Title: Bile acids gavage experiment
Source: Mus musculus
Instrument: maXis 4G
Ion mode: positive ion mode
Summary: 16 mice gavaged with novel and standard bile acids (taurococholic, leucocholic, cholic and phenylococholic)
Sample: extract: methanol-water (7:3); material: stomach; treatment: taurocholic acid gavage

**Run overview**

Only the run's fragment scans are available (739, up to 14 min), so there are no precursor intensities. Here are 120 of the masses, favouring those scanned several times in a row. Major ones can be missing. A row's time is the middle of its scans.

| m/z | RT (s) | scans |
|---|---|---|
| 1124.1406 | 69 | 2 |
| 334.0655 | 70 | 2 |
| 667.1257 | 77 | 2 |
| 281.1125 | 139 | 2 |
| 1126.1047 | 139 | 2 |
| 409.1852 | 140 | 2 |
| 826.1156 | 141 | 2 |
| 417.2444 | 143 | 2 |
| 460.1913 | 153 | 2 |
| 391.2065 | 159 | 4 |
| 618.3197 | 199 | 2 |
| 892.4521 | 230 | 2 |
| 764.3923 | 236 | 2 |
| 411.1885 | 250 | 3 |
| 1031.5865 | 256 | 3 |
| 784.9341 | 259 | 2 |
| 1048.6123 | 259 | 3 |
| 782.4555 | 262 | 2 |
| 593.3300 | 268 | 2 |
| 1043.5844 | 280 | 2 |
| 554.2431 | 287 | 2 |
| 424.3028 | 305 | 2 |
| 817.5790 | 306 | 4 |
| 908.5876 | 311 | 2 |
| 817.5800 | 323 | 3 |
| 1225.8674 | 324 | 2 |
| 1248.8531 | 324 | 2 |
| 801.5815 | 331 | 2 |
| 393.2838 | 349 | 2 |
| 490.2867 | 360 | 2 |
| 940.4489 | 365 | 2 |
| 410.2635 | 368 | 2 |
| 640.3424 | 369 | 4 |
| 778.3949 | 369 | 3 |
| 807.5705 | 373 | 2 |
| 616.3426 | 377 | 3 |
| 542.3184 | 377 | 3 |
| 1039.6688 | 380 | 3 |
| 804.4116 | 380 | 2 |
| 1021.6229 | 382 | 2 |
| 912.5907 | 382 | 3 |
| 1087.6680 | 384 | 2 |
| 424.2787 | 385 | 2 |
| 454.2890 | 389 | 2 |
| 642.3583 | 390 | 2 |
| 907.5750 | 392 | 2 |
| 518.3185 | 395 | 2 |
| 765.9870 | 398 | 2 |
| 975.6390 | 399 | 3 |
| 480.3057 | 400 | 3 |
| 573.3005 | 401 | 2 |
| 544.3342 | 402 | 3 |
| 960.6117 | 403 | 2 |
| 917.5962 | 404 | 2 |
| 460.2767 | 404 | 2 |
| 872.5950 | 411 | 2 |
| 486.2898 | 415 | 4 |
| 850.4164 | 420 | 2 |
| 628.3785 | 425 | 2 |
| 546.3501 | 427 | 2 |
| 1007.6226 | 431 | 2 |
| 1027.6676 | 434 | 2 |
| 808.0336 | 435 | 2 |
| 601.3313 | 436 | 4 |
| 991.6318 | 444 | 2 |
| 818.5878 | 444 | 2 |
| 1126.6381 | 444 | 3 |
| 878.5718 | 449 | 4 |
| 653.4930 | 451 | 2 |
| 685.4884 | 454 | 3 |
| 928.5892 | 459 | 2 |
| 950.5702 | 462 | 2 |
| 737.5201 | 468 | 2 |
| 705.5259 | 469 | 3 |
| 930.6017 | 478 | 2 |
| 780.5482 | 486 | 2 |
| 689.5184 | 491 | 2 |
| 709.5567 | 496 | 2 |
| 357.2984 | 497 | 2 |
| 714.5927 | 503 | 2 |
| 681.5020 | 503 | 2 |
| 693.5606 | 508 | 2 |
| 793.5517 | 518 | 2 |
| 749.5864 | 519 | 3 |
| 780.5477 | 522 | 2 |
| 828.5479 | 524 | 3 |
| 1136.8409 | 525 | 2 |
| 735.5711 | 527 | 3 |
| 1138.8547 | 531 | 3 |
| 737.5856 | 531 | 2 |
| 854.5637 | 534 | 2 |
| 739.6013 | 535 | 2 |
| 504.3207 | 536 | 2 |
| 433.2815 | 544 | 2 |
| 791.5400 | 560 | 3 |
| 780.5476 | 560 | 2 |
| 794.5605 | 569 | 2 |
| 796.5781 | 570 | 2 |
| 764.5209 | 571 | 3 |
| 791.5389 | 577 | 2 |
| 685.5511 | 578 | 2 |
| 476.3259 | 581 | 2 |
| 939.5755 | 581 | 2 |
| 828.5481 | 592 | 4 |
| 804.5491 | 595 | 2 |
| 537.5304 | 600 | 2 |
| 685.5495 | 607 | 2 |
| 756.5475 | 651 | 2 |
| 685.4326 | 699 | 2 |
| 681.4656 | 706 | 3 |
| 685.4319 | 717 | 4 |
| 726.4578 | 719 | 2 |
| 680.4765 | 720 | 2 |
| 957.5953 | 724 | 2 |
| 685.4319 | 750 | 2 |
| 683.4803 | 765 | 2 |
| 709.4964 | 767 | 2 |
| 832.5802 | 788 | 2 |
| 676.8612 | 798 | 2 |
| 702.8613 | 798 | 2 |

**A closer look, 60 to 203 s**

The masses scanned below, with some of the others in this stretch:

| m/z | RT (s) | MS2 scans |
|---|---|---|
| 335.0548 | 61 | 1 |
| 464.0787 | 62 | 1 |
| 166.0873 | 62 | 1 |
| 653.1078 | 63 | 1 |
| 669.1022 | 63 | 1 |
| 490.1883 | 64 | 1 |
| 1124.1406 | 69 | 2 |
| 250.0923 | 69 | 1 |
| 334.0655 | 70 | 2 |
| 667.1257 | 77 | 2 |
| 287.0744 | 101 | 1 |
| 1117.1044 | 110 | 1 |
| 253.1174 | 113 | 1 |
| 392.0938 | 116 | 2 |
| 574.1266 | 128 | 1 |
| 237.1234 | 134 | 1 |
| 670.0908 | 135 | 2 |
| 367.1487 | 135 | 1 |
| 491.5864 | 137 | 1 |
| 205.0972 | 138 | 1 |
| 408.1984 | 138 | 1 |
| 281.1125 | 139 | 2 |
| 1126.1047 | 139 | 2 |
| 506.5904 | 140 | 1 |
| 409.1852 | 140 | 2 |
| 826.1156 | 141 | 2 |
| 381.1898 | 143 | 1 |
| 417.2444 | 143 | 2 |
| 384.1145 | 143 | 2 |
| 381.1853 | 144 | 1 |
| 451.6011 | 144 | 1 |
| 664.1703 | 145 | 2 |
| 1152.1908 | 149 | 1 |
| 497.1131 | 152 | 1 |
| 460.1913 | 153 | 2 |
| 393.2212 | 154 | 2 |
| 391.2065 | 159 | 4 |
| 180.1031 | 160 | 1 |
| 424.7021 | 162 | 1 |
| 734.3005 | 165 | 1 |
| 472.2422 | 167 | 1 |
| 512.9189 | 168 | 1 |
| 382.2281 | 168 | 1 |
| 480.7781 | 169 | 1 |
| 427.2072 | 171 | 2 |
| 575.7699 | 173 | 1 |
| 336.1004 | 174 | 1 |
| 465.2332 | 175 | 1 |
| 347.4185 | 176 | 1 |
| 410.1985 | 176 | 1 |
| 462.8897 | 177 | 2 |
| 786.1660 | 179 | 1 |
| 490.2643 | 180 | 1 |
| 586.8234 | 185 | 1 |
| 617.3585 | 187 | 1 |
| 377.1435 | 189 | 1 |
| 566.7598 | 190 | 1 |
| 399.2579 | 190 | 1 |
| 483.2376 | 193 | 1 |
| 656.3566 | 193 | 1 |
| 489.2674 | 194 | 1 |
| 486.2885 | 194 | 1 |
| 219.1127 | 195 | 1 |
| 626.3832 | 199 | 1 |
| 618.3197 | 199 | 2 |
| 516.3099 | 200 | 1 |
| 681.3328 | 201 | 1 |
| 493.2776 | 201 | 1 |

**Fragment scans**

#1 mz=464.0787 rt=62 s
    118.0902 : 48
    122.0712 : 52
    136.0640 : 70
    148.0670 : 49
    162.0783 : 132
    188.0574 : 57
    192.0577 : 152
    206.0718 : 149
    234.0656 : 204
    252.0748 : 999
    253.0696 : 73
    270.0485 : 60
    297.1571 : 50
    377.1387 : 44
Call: Level 3: C14H18N5O11P | [M+H]+ | 2-[[9-[(2S,3S,4R,5R)-3,4-dihydroxy-5-(phosphonooxymethyl)oxolan-2-yl]purin-6-yl]amino]butanedioic acid or isomer | O=C(O)CC(Nc1ncnc2c1ncn2C1OC(COP(=O)(O)O)C(O)C1O)C(=O)O. Class: Purine nucleotides.
Peak formulas, by exact mass:
- 188.0574 C8H6N5O+
- 206.0718 C13H8N3+
- 234.0656 C14H8N3O+
- 252.0748 C7H15N3O5P+
- 253.0696 C6H14N4O5P+

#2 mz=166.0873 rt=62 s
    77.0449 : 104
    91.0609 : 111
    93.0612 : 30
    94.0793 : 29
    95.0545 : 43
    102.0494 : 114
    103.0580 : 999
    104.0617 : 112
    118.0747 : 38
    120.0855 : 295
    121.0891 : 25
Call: Best ion formula, uncertain: C9H12NO2+. Some main peaks are unassigned, so the spectrum may be mixed.

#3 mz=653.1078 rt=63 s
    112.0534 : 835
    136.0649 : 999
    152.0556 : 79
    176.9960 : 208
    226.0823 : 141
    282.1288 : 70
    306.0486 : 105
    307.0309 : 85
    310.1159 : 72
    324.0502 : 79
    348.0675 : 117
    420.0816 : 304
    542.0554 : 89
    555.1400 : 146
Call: C19H27N8O14P2+; most likely C19H26N8O14P2 as [M+H]+. No structure assigned. Class: Pyrimidine nucleotides.
Peak formulas, by exact mass:
- 152.0556 C4H10NO5+
Possible structures for C19H26N8O14P2 [M+H]+ (probability):
- Nc1ccn(C2OC(COP(=O)(O)OC3C(CO)OC(n4cnc5c(N)ncnc54)C3OP(=O)(O)O)C(O)C2O)c(=O)n1 0.11
- Nc1ccn(C2OC(COP(=O)(O)OC3C(COP(=O)(O)O)OC(n4cnc5c(N)ncnc54)C3O)C(O)C2O)c(=O)n1 0.10
- Nc1ccn(C2OC(COP(=O)(O)OC3C(CO)OC(n4cnc5c(N)ncnc54)C3O)C(OP(=O)(O)O)C2O)c(=O)n1 0.07
- Nc1ccn(C2OC(COP(=O)(O)OC3C(O)C(COP(=O)(O)O)OC3n3cnc4c(N)ncnc43)C(O)C2O)c(=O)n1 0.03
- something else 0.69

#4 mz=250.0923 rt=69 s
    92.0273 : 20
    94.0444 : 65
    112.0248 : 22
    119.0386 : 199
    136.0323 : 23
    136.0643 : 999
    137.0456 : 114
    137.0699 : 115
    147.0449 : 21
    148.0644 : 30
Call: Ion formula C10H12N5O3+; adduct and structure open. This scan alone may not settle the call.

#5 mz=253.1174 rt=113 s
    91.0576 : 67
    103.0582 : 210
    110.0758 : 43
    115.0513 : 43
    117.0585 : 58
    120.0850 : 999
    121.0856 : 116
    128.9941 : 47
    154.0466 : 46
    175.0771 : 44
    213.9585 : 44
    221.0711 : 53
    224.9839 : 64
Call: Ion formula C12H17N2O4+; adduct and structure open. Some main peaks are unassigned, so the spectrum may be mixed.

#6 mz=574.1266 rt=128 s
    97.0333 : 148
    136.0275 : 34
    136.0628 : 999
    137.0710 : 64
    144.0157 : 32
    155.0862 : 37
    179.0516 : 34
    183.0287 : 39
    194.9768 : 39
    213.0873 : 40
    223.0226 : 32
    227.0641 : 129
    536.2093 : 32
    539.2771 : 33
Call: C19H25N7O12P+; most likely C19H24N7O12P as [M+H]+. No structure assigned.
Peak formulas, by exact mass:
- 137.0710 C7H9N2O+
Possible structures for C19H24N7O12P [M+H]+ (probability):
- Nc1ncnc2c1ncn2C1OC(CO)C(OP(=O)(O)OCC2OC(n3ccc(=O)[nH]c3=O)C(O)C2O)C1O 0.25
- Uridylyladenosine, Nc1ncnc2c1ncn2C1OC(COP(=O)(O)OC2C(CO)OC(n3ccc(=O)[nH]c3=O)C2O)C(O)C1O 0.17
- something else 0.58

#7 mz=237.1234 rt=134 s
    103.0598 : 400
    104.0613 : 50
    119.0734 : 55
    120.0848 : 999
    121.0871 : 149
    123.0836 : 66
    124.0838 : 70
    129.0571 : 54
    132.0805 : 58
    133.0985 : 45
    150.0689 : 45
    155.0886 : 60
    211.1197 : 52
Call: C12H17N2O3+; most likely C12H16N2O3 as [M+H]+. No structure assigned. Some main peaks are unassigned, so the spectrum may be mixed.

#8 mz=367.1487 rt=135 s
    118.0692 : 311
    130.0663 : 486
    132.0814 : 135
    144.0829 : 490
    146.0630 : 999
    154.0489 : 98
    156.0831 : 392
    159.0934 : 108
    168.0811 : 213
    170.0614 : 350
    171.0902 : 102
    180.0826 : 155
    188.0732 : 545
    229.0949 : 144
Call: Best ion formula, uncertain: C17H23N2O7+. This scan alone may not settle the call. Some main peaks are unassigned, so the spectrum may be mixed.

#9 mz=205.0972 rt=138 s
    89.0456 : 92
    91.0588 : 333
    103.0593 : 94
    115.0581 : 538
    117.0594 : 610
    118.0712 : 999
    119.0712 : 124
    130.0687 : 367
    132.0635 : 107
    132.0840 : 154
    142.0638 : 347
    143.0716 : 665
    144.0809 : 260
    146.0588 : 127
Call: Fragments with one fitting formula: 144.0809 C10H10N+.

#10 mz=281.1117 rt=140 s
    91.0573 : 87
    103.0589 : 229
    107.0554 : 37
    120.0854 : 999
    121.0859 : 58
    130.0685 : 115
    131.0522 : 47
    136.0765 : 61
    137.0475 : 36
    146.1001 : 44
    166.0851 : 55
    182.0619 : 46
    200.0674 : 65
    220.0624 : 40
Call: Best ion formula, uncertain: C13H17N2O5+. This scan alone may not settle the call.

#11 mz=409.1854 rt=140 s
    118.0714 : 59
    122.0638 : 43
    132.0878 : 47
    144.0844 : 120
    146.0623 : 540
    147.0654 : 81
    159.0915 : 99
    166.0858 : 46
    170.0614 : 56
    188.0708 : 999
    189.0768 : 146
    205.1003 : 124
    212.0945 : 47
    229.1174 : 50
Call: Ion formula C22H25N4O4+; adduct and structure open. Class: Indoles and derivatives.
Peak formulas, by exact mass:
- 159.0915 C10H11N2+
- 166.0858 C9H12NO2+
- 188.0708 C11H10NO2+
- 229.1174 C10H17N2O4+

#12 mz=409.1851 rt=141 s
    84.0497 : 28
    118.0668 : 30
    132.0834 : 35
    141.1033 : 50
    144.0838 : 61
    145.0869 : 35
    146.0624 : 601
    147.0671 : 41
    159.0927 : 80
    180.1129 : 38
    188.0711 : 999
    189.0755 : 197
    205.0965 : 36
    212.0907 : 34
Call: C22H25N4O4+; most likely C22H24N4O4 as [M+H]+. No structure assigned. This scan alone may not settle the call.
Peak formulas, by exact mass:
- 159.0927 C10H11N2+
- 188.0711 C11H10NO2+

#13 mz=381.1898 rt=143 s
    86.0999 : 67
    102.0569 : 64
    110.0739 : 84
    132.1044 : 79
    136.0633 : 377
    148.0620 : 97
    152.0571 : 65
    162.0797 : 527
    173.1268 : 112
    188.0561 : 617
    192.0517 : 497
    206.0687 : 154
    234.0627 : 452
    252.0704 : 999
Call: Best ion formula, uncertain: C21H25N4O3+. This spectrum alone may not be enough to confirm it.

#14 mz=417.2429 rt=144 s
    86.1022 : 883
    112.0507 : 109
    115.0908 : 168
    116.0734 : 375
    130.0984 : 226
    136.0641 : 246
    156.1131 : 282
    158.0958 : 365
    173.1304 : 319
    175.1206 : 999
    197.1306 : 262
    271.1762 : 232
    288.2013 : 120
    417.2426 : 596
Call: Fragments with one fitting formula: 158.0958 C11H12N+, 156.1131 C7H14N3O+, 112.0507 C4H6N3O+.

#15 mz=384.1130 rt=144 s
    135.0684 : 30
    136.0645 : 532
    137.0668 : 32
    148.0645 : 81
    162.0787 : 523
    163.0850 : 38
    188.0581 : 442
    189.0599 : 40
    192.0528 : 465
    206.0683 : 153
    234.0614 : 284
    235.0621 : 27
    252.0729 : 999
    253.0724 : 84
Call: S-N6-succinyladenosine, C14H17N5O8, [M+H]+, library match (level 2). SMILES O=C(O)CC(Nc1ncnc2c1ncn2C1OC(CO)C(O)C1O)C(=O)O. Belongs to Purine nucleosides.
Peak formulas, by exact mass:
- 162.0787 C9H10N2O+•
- 188.0581 C10H8N2O2+•
- 192.0528 C9H8N2O3+•
- 206.0683 C8H8N5O2+
- 252.0729 C9H10N5O4+ from *n1cnc2c(NC(CC(=O)O)C(=O)O)ncnc21

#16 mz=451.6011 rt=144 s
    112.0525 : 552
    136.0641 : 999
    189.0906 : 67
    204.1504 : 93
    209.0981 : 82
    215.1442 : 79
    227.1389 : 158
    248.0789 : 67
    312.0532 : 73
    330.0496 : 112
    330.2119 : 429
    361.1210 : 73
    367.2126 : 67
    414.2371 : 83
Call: Unknown.

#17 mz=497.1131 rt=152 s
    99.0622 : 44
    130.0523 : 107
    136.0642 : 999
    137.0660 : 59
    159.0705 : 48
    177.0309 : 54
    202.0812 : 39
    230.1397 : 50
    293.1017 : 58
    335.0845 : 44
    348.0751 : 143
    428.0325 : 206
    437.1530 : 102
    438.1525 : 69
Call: Best ion formula, uncertain: C18H22N6O9P+. This scan alone may not settle the call.
Peak formulas, by exact mass:
- 177.0309 C6H10O4P+
- 348.0751 C15H15N3O5P+
Possible structures for C18H21N6O9P [M+H]+ (probability):
- 2-Amino-3-hydroxy-4-methylbenzoyl-AMP, Cc1ccc(C(=O)OP(=O)(O)OCC2OC(n3cnc4c(N)ncnc43)C(O)C2O)c(N)c1O 0.28
- Cc1ncc(COP(=O)(O)OC2C(CO)OC(n3cnc4c(N)ncnc43)C2O)c(C=O)c1O 0.05
- something else 0.67

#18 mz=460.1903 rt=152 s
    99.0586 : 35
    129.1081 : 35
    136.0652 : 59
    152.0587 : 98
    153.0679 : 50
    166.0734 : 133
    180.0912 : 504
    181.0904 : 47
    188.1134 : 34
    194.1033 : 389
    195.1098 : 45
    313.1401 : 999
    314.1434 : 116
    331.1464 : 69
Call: C20H25N7O6, seen as [M+H]+; assigned to 5-methyltetrahydrofolic acid, CN1c2c(nc(N)[nH]c2=O)NCC1CNc1ccc(C(=O)NC(CCC(=O)O)C(=O)O)cc1. Class: Pteridines and derivatives.
Possible structures for C20H25N7O6 [M+H]+ (probability):
- 5-methyltetrahydrofolic acid, CN1c2c(nc(N)[nH]c2=O)NCC1CNc1ccc(C(=O)NC(CCC(=O)O)C(=O)O)cc1 0.92
- something else 0.08

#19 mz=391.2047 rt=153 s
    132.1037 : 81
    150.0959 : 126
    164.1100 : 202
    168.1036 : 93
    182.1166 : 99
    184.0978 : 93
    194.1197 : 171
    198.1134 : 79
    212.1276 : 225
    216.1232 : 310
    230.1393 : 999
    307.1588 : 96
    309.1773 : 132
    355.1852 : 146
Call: C17H31N2O8+; most likely C17H30N2O8 as [M+H]+. No structure assigned. Class: Carboxylic acids and derivatives. This scan alone may not settle the call.
Peak formulas, by exact mass:
- 184.0978 C9H14NO3+
- 198.1134 C10H16NO3+
- 212.1276 C11H18NO3+
- 216.1232 C10H18NO4+
- 230.1393 C11H20NO4+
- 355.1852 C17H27N2O6+ (loss of 2 H2O)
Possible structures for C17H30N2O8 [M+H]+ (probability):
- CC(C)CC(NCC(=O)C(O)C(O)C(O)CO)C(=O)N1CCCC1C(=O)O (in silico) 0.16
- something else 0.84

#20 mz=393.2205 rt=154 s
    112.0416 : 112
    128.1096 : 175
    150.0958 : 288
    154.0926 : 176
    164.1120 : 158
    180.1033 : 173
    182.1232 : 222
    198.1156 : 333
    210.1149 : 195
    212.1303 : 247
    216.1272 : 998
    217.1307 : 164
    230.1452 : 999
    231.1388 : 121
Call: Ion formula C17H33N2O8+; adduct and structure open. This scan alone may not settle the call.

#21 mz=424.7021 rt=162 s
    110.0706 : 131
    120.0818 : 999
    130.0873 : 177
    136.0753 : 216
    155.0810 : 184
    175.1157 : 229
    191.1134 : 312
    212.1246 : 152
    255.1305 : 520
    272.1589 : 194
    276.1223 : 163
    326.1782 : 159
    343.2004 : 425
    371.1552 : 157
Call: Fragments with one fitting formula: 110.0706 C5H8N3+.

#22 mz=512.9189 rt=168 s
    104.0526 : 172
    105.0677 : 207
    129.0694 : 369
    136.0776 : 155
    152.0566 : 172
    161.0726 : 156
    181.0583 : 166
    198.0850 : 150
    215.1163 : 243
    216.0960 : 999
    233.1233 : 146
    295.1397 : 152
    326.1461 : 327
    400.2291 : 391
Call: Fragments with one fitting formula: 129.0694 C10H9+.

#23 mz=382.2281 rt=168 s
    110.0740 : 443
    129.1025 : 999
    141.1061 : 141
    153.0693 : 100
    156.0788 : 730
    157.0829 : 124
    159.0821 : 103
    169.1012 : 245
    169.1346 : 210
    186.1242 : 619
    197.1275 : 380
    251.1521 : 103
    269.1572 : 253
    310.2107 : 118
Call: Fragments with one fitting formula: 169.1012 C13H13+, 129.1025 C6H13N2O+.

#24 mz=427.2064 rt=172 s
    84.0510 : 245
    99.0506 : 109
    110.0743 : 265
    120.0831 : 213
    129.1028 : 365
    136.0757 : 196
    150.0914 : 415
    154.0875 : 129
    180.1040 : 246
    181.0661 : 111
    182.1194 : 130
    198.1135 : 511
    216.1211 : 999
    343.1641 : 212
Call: Fragments with one fitting formula: 150.0914 C9H12NO+, 136.0757 C8H10NO+, 129.1028 C6H13N2O+. Commonly read as 136.0757 (tyrosine immonium), though other structures fit.

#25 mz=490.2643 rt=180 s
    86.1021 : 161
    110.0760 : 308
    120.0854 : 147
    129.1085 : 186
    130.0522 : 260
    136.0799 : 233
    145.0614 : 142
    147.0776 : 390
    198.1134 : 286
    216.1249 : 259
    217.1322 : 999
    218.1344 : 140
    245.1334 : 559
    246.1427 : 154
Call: C24H36N5O6+; most likely C24H35N5O6 as [M+H]+. No structure assigned. Class: Polypeptides. This scan alone may not settle the call.
Peak formulas, by exact mass:
- 130.0522 C8H6N2+•
- 145.0614 C5H9N2O3+
- 198.1134 C10H16NO3+
- 216.1249 C11H14N5+
- 217.1322 C11H15N5+•
- 245.1334 C19H17+
Possible structures for C24H35N5O6 [M+H]+ (probability):
- CC(C)C(NC(=O)C(Cc1ccccc1)NC(=O)C1CCCN1)C(=O)NC(CCC(N)=O)C(=O)O (in silico) 0.17
- something else 0.83

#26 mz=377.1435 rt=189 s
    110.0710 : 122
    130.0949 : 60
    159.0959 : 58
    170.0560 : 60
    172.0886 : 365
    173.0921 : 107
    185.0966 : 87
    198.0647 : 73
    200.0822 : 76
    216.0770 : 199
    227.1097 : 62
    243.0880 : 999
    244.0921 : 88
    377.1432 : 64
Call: Riboflavin, Cc1cc2nc3c(=O)[nH]c(=O)nc-3n(CC(O)C(O)C(O)CO)c2cc1C or a close isomer (C17H20N4O6, [M+H]+). Class: Pteridines and derivatives.
Peak formulas, by exact mass:
- 110.0710 C5H8N3+
- 170.0560 C6H8N3O3+
- 172.0886 C12H12O+•
- 185.0966 C13H13O+
- 200.0822 C11H10N3O+
- 216.0770 C11H10N3O2+
- 243.0880 C12H11N4O2+
- 377.1432 C17H21N4O6+ (precursor)
Possible structures for C17H20N4O6 [M+H]+ (probability):
- Riboflavin, Cc1cc2nc3c(=O)[nH]c(=O)nc-3n(CC(O)C(O)C(O)CO)c2cc1C 0.48
- Cc1cc2nc(-c3nnco3)c(=O)n(CC(O)C(O)C(O)CO)c2cc1C 0.12
- Cc1cc2nc3[nH]c(=O)n(CC(O)C(O)C(O)CO)c(=O)c3nc2cc1C 0.07
- Cc1cccc2c1nc1c(=O)n(C)c(=O)nc-1n2CC(O)C(O)C(O)CO 0.06
- something else 0.27

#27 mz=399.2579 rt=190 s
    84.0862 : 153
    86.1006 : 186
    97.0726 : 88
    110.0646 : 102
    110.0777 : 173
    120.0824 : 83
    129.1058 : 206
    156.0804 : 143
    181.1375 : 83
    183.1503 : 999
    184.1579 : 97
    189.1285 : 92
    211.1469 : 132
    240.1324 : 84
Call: Best ion formula, uncertain: C19H35N4O5+.

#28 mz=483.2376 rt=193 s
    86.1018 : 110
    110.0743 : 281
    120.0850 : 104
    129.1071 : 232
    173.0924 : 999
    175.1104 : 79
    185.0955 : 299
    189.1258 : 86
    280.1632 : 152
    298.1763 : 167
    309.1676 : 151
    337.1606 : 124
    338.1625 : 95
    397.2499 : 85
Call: Fragments with one fitting formula: 173.0924 C7H13N2O3+.

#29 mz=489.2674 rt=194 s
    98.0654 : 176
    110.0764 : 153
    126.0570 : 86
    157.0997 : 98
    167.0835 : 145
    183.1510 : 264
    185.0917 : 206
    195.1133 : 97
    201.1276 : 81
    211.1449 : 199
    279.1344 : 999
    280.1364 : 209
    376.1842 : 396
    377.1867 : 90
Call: C25H37N4O6+; most likely C25H36N4O6 as [M+H]+. No structure assigned. Class: Polypeptides. This scan alone may not settle the call.
Peak formulas, by exact mass:
- 185.0917 C8H13N2O3+
- 195.1133 C10H15N2O2+
- 201.1276 C14H17O+
- 211.1449 C11H19N2O2+
- 279.1344 C14H19N2O4+
Possible structures for C25H36N4O6 [M+H]+ (probability):
- CC(C)CC(N)C(=O)N1CCCC1C(=O)N1CCCC1C(=O)NC(Cc1ccc(O)cc1)C(=O)O (in silico) 0.08
- CCC(C)C(N)C(=O)N1CCCC1C(=O)N1CCCC1C(=O)NC(Cc1ccc(O)cc1)C(=O)O (in silico) 0.08
- something else 0.84

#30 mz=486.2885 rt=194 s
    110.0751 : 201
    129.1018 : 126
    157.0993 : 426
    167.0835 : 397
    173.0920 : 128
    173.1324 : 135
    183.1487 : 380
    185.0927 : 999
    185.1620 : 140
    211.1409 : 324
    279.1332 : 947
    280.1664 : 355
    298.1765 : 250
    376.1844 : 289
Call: Best ion formula, uncertain: C22H40N5O7+.
Peak formulas, by exact mass:
- 129.1018 C6H13N2O+
- 173.0920 C7H13N2O3+
- 173.1324 C13H17+
- 183.1487 C10H19N2O+
- 185.0927 C8H13N2O3+
- 211.1409 C6H19N4O4+
- 279.1332 C14H19N2O4+
- 280.1664 C14H22N3O3+
- 298.1765 C14H24N3O4+
- 376.1844 C14H26N5O7+

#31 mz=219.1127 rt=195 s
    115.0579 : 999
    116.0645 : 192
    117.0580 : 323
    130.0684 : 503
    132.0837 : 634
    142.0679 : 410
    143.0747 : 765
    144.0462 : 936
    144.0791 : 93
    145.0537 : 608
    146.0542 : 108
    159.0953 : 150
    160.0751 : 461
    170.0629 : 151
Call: Unknown.

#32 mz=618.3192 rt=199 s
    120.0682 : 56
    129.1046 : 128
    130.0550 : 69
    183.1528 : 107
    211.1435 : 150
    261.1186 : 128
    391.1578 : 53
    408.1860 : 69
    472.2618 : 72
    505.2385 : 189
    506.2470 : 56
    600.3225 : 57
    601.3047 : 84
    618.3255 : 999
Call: C29H44N7O8+; most likely C29H43N7O8 as [M+H]+. No structure assigned. Class: Polypeptides. This scan alone may not settle the call.
Peak formulas, by exact mass:
- 120.0682 C7H8N2+•
- 211.1435 C11H19N2O2+
- 261.1186 C9H17N4O5+
- 391.1578 C13H23N6O8+
- 408.1860 C18H26N5O6+
- 505.2385 C23H33N6O7+
- 506.2470 C23H34N6O7+•

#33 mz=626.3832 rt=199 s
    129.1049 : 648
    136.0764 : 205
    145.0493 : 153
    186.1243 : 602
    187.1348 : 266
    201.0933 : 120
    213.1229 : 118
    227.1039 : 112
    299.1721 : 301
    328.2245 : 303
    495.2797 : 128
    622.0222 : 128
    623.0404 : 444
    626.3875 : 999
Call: C29H52N7O8+; most likely C29H51N7O8 as [M+H]+. No structure assigned. This scan alone may not settle the call.
Peak formulas, by exact mass:
- 136.0764 C8H10NO+
- 145.0493 C6H9O4+
- 186.1243 C8H16N3O2+
- 187.1348 C13H17N+•
- 213.1229 C10H17N2O3+
- 227.1039 C11H11N6+
- 299.1721 C13H23N4O4+
- 626.3875 C29H52N7O8+ (precursor)

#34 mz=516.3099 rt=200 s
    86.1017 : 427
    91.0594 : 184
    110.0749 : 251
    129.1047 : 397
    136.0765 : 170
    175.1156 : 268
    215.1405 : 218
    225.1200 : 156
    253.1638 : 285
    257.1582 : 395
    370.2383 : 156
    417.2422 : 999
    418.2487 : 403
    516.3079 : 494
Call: Best ion formula, uncertain: C22H42N7O7+. This scan alone may not settle the call.

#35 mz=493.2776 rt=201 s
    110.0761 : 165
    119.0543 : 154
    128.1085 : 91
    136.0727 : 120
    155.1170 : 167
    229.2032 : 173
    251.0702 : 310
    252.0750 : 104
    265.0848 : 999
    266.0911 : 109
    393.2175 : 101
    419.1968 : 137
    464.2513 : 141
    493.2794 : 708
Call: C28H37N4O4+; most likely C28H36N4O4 as [M+H]+. No structure assigned. This scan alone may not settle the call.
Peak formulas, by exact mass:
- 229.2032 C11H25N4O+
- 251.0702 C16H11O3+
- 393.2175 C24H29N2O3+
- 419.1968 C25H27N2O4+ (loss of C3H10N2)
- 493.2794 C28H37N4O4+ (precursor)
Possible structures for C28H36N4O4 [M+H]+ (probability):
- O=C1C2c3cc(ccc3OC2c2ccc(O)cc2)C2CC(O)=NCCCN1CCCCNCCCN2 0.22
- O=C1CC2NCCCNCCCCN(CCCN1)C(=O)C=Cc1ccc(O)c(c1)Oc1ccc2cc1 0.12
- O=C1CC2NCCCNCCCCN(CCCN1)C(=O)C1c3c(cccc32)OC1c1ccc(O)cc1 0.12
- something else 0.54

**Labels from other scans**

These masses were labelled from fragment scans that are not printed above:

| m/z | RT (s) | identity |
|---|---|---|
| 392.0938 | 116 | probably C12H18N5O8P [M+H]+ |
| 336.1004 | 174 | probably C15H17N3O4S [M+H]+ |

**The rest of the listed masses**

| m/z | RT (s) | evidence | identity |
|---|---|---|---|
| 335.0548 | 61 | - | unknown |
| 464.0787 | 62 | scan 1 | tentatively 2-[[9-[(2S,3S,4R,5R)-3,4-dihydroxy-5-(phosphonooxymethyl)oxolan-2-yl]purin-6-yl]amino]butanedioic acid or an isomer, C14H18N5O11P [M+H]+ |
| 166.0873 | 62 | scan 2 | tentatively C9H12NO2+ (the spectrum may be mixed) |
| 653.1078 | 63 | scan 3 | probably C19H26N8O14P2 [M+H]+ |
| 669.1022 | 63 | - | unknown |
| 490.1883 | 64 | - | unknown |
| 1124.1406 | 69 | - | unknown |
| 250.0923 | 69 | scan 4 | probably C10H12N5O3+ |
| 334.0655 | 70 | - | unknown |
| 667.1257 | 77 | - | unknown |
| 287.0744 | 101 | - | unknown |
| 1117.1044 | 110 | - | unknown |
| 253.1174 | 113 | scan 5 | probably C12H17N2O4+ (the spectrum may be mixed) |
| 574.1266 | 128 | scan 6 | probably C19H24N7O12P [M+H]+ |
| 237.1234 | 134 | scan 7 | probably C12H16N2O3 [M+H]+ (the spectrum may be mixed) |
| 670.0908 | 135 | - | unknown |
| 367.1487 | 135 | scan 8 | tentatively C17H23N2O7+ (the spectrum may be mixed) |
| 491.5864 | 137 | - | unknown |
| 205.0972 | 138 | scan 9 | unknown |
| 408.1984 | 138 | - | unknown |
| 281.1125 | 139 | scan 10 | tentatively C13H17N2O5+ |
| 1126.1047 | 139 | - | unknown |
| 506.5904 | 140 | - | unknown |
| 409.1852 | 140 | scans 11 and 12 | probably C22H24N4O4 [M+H]+ |
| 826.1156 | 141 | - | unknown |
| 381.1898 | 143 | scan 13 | tentatively C21H25N4O3+ |
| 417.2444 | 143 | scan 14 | unknown |
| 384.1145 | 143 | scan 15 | putatively S-N6-succinyladenosine, C14H17N5O8 [M+H]+ |
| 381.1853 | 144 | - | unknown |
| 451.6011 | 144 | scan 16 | unknown |
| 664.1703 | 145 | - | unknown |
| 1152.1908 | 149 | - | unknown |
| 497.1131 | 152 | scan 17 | tentatively C18H22N6O9P+ |
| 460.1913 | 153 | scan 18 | 5-methyltetrahydrofolic acid, C20H25N7O6 [M+H]+ |
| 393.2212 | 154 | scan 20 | probably C17H33N2O8+ |
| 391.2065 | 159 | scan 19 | probably C17H30N2O8 [M+H]+ |
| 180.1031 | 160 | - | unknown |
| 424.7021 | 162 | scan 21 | unknown |
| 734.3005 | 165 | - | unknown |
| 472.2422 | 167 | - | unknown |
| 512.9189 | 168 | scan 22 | unknown |
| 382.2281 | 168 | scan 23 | unknown |
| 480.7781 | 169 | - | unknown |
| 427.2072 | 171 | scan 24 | unknown |
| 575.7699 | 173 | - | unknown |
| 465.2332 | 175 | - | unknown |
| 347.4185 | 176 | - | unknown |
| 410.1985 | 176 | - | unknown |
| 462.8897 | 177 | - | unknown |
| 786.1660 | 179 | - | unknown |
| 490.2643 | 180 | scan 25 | probably C24H35N5O6 [M+H]+ |
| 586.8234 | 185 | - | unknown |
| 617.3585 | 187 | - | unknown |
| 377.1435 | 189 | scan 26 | Riboflavin or an isomer, C17H20N4O6 [M+H]+ |
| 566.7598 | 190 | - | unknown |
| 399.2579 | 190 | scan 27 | tentatively C19H35N4O5+ |
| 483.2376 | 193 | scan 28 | unknown |
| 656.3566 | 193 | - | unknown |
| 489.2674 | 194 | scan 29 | probably C25H36N4O6 [M+H]+ |
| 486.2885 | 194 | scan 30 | tentatively C22H40N5O7+ |
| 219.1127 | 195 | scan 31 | unknown |
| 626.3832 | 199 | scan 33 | probably C29H51N7O8 [M+H]+ |
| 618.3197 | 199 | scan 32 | probably C29H43N7O8 [M+H]+ |
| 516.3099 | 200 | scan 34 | tentatively C22H42N7O7+ |
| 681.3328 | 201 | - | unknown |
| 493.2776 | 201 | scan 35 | probably C28H36N4O4 [M+H]+ |